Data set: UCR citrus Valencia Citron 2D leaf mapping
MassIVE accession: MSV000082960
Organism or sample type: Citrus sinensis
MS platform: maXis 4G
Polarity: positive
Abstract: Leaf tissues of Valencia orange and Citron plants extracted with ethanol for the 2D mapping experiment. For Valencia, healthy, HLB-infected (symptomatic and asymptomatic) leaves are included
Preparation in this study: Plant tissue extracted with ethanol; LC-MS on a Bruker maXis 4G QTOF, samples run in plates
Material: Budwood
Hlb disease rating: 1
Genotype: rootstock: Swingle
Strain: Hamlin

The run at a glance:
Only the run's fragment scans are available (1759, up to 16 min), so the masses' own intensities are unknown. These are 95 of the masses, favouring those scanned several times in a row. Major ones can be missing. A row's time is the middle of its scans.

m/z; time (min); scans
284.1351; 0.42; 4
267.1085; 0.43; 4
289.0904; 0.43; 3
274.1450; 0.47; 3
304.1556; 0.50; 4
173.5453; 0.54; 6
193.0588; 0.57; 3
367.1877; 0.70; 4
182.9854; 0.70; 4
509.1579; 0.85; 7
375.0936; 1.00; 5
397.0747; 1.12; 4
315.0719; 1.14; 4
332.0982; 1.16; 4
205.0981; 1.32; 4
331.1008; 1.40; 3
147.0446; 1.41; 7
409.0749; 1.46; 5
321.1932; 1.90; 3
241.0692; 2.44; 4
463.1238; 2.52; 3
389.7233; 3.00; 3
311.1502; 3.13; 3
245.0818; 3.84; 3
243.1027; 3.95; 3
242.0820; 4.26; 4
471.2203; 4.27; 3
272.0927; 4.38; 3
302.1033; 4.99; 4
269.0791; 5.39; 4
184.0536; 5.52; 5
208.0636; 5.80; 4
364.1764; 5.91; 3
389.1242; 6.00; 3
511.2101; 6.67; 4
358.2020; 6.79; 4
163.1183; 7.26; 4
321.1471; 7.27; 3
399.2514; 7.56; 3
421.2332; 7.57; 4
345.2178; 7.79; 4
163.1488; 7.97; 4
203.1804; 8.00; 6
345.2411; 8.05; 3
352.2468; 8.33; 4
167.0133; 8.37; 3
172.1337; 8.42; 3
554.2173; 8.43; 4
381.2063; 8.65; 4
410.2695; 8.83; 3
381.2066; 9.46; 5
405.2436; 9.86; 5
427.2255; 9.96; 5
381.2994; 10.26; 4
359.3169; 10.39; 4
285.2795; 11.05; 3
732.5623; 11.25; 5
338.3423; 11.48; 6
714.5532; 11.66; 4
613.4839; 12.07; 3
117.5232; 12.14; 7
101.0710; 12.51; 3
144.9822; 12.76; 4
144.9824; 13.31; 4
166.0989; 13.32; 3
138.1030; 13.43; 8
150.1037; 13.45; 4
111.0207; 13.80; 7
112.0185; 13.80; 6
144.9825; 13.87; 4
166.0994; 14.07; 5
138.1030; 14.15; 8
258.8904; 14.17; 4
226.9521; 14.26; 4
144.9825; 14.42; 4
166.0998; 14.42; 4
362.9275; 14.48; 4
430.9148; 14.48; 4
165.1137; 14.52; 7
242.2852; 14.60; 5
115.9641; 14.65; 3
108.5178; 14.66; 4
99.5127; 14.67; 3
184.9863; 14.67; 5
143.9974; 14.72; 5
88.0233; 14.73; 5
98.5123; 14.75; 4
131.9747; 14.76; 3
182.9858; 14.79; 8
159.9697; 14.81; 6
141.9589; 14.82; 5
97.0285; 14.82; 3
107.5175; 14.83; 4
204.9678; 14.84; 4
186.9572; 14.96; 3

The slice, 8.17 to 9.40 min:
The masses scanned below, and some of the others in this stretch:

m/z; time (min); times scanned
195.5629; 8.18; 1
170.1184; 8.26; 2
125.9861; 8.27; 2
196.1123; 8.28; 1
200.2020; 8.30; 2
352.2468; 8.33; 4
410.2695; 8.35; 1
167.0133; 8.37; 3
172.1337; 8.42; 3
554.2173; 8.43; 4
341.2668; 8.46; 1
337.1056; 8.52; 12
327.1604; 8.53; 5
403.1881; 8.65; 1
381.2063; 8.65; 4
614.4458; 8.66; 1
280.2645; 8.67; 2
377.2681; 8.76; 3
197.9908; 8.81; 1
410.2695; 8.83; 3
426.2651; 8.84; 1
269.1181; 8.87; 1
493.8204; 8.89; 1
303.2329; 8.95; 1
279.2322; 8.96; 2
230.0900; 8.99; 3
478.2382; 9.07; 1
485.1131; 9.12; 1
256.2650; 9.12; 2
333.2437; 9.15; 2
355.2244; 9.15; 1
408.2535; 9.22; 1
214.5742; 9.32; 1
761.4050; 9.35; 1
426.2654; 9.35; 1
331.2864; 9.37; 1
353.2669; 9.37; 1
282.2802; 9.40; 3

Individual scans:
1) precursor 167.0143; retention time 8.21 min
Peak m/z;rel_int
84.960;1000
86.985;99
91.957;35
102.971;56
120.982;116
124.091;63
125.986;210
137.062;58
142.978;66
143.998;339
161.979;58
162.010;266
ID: Likely inorganic or metal-containing ion.

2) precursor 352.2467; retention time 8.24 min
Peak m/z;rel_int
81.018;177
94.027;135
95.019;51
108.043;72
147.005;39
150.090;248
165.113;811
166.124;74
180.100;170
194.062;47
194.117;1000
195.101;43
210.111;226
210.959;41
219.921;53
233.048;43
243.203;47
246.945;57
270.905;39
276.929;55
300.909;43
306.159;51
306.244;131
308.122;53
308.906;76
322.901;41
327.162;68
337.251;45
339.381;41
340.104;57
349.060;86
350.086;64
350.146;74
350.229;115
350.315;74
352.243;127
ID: Best ion formula, uncertain: C18H35NNaO4+. A better scan would help confirm this.
Ranked candidates for C18H35NO4 [M+Na]+: CCCCCCCCC1OOC(CCCCCCCC(N)=O)O1 (in silico) 12%; something else 88%

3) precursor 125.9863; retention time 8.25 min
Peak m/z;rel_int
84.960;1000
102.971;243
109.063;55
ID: Probably not a sample metabolite as such: calcium adduct ion, CaC3H4NO2+.

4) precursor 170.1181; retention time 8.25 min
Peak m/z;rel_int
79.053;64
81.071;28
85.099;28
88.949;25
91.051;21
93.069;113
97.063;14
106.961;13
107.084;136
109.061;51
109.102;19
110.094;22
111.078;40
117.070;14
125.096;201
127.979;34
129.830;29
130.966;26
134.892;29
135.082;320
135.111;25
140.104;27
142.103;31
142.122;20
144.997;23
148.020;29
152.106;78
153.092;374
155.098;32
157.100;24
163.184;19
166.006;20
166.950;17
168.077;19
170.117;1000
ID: Neutral losses: NH3 to 153.092, H2O + NH3 to 135.082, CH3NO to 125.096, C3H9NO2 to 79.053. The ion is C9H16NO2+. A better scan would help confirm this.

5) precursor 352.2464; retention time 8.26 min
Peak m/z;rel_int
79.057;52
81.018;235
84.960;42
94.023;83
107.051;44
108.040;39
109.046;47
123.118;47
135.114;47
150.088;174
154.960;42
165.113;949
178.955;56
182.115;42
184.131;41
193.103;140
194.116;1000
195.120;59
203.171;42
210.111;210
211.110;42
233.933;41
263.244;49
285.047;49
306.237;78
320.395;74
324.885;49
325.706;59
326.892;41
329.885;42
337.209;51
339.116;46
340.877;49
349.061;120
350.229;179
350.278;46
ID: Best ion formula, uncertain: C18H35NNaO4+. A better scan would help confirm this.
Ranked candidates for C18H35NO4 [M+Na]+: CCCCCCCCC1OOC(CCCCCCCC(N)=O)O1 (in silico) 12%; something else 88%

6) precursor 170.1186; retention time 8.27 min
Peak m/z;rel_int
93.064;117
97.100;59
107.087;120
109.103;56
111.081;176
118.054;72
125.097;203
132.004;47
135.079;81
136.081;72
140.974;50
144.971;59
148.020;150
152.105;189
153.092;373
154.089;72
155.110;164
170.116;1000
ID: Neutral losses: NH3 to 153.092, CH3NO to 125.097. Low-mass fragments fit 111.081 C7H11O+. Formula: undetermined. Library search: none.

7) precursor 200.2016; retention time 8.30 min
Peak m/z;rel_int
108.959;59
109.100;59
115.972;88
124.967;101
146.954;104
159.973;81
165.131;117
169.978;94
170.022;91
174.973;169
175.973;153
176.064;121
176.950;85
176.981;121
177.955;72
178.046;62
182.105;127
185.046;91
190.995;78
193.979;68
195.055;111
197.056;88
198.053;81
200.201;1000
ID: Best ion formula, uncertain: C12H26NO+.

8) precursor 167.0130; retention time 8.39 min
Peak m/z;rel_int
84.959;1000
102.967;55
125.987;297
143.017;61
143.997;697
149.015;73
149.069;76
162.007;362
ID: Likely inorganic or metal-containing ion.

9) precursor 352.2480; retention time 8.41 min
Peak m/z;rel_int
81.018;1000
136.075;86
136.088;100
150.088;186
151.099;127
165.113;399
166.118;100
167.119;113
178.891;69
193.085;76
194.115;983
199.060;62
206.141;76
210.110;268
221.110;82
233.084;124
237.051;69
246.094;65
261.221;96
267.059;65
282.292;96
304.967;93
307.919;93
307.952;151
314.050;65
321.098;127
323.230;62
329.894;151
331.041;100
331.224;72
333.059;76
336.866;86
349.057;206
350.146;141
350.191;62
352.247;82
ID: Likely formula C18H35NO4 ([M+Na]+, ion C18H35NNaO4+). A better scan would help confirm this.
Ranked candidates for C18H35NO4 [M+Na]+: CCCCCCCCC1OOC(CCCCCCCC(N)=O)O1 (in silico) 14%; something else 86%

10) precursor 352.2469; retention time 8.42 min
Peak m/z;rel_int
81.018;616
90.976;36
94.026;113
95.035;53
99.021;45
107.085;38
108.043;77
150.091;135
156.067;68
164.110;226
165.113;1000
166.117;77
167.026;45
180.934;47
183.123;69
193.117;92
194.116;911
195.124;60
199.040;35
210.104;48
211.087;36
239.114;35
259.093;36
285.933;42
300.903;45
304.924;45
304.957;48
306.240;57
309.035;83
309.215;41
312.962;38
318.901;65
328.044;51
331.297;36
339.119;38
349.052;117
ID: Likely formula C18H35NO4 ([M+Na]+, ion C18H35NNaO4+).
Ranked candidates for C18H35NO4 [M+Na]+: CCCCCCCCC1OOC(CCCCCCCC(N)=O)O1 (in silico) 19%; something else 81%

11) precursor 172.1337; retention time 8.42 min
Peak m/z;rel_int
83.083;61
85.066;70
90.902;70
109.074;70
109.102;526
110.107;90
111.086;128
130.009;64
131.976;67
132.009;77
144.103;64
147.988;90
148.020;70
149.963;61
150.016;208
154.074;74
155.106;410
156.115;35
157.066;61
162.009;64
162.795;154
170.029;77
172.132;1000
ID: Neutral losses: NH3 to 155.106, C2H4 to 144.103. Low-mass fragments fit 144.103 C7H14NO2+, 109.102 C8H13+. Formula: undetermined. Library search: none.

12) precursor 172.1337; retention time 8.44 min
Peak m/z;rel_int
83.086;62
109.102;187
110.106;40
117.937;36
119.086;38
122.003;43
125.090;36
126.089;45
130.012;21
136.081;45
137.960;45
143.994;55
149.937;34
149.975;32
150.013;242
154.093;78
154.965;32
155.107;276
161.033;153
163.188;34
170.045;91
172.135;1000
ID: Neutral losses: NH3 to 155.107. Assigned ions: 155.107 C9H15O2+, 119.086 C9H11+, 109.102 C8H13+, 83.086 C6H11+. The ion is C9H18NO2+.

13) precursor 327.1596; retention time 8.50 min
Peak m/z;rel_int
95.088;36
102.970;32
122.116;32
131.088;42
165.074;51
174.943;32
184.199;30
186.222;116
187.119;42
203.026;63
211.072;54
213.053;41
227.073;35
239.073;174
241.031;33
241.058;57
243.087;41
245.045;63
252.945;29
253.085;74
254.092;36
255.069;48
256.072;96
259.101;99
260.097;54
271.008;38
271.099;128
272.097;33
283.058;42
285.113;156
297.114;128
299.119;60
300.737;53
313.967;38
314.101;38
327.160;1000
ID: Neutral losses: C3H6 to 285.113. Likely formula C20H22O4 ([M+H]+, ion C20H23O4+).

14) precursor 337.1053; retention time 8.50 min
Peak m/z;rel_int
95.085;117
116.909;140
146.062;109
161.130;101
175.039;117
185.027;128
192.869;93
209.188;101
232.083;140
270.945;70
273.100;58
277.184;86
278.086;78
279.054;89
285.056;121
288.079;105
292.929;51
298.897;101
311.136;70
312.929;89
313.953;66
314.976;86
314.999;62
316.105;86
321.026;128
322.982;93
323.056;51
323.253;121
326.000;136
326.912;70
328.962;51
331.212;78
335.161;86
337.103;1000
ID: Fragment formulas: 175.039 C10H7O3+, 95.085 C7H11+. Best ion formula, uncertain: C18H18NaO5+.

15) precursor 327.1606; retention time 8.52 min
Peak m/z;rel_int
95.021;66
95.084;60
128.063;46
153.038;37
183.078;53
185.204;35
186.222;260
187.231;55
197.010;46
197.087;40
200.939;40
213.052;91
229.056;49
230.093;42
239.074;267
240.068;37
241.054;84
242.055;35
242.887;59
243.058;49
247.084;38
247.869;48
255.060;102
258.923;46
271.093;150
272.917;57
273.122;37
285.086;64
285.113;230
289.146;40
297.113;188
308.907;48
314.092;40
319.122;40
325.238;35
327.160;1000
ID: Neutral losses: C3H6 to 285.113. The ion is C20H23O4+. A better scan would help confirm this.

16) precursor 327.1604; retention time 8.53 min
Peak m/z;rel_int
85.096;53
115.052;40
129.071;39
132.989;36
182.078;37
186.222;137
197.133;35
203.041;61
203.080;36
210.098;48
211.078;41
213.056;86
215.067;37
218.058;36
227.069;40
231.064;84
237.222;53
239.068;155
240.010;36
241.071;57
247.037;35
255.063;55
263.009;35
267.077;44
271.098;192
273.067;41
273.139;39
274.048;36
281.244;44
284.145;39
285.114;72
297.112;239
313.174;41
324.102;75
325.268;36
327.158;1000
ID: Neutral losses: C3H6 to 285.114, C4H8 to 271.098. Likely formula C20H22O4 ([M+H]+, ion C20H23O4+).

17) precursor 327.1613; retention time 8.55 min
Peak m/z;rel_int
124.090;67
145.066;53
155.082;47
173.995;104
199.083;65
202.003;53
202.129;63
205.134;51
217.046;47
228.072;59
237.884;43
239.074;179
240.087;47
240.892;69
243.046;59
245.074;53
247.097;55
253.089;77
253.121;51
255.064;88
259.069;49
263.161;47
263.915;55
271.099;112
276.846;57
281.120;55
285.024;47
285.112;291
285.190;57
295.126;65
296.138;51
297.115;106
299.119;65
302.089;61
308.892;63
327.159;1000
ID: Neutral losses: C2H6O to 281.120, C4H8 to 271.099. The ion is C20H23O4+. A better scan would help confirm this.

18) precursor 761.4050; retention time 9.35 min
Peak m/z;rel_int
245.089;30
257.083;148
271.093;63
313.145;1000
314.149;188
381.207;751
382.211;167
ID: The ion is C48H57O8+. Class: Coumarins and derivatives.

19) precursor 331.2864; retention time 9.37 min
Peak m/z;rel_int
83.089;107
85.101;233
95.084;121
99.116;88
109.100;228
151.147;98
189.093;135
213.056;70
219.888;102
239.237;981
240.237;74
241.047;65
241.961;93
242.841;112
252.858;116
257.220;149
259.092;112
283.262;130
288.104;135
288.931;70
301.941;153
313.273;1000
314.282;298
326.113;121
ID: Assigned ions: 313.273 C19H37O3+, 239.237 C16H31O+, 99.116 C7H15+, 85.101 C6H13+. Likely formula C19H38O4 ([M+H]+, ion C19H39O4+).

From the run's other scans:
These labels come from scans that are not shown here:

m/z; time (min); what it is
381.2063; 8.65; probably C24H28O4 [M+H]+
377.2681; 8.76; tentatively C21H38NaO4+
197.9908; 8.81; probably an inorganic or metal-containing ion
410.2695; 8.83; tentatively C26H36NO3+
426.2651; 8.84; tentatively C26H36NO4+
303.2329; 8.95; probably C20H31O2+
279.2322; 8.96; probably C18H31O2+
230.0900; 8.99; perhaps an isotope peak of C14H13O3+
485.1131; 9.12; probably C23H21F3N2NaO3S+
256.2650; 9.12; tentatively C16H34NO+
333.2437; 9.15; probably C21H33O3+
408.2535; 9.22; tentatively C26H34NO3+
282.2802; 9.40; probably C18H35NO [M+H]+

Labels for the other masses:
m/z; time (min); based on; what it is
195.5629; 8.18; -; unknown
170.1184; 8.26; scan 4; probably C9H16NO2+
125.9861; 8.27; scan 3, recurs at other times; probably a calcium adduct ion (perhaps background, or a peak's tail)
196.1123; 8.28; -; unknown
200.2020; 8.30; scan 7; tentatively C12H26NO+
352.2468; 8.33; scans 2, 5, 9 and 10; probably C18H35NO4 [M+Na]+
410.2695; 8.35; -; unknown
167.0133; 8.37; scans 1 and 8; probably an inorganic or metal-containing ion
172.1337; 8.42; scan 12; probably C9H18NO2+
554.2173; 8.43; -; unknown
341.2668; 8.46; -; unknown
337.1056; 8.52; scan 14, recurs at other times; tentatively C18H18NaO5+ (perhaps background, or a peak's tail)
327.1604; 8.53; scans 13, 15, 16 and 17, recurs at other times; probably C20H22O4 [M+H]+ (perhaps background, or a peak's tail)
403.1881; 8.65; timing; probably [M+Na]+ of the molecule that gives 381.2063 (C24H28O4)
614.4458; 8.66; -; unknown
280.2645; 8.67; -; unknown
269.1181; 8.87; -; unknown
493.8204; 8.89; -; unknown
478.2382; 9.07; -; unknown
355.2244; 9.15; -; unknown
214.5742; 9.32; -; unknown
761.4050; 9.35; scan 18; C48H57O8+
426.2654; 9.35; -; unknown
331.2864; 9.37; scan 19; probably C19H38O4 [M+H]+
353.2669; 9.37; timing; probably [M+Na]+ of the molecule that gives 331.2864 (C19H38O4)

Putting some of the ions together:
- At 8.65 min, 2 masses probably come from one molecule, C24H28O4: 381.2063 [M+H]+ and 403.1881 [M+Na]+.
- At 9.37 min, 2 masses probably come from one molecule, C19H38O4: 331.2864 [M+H]+ and 353.2669 [M+Na]+.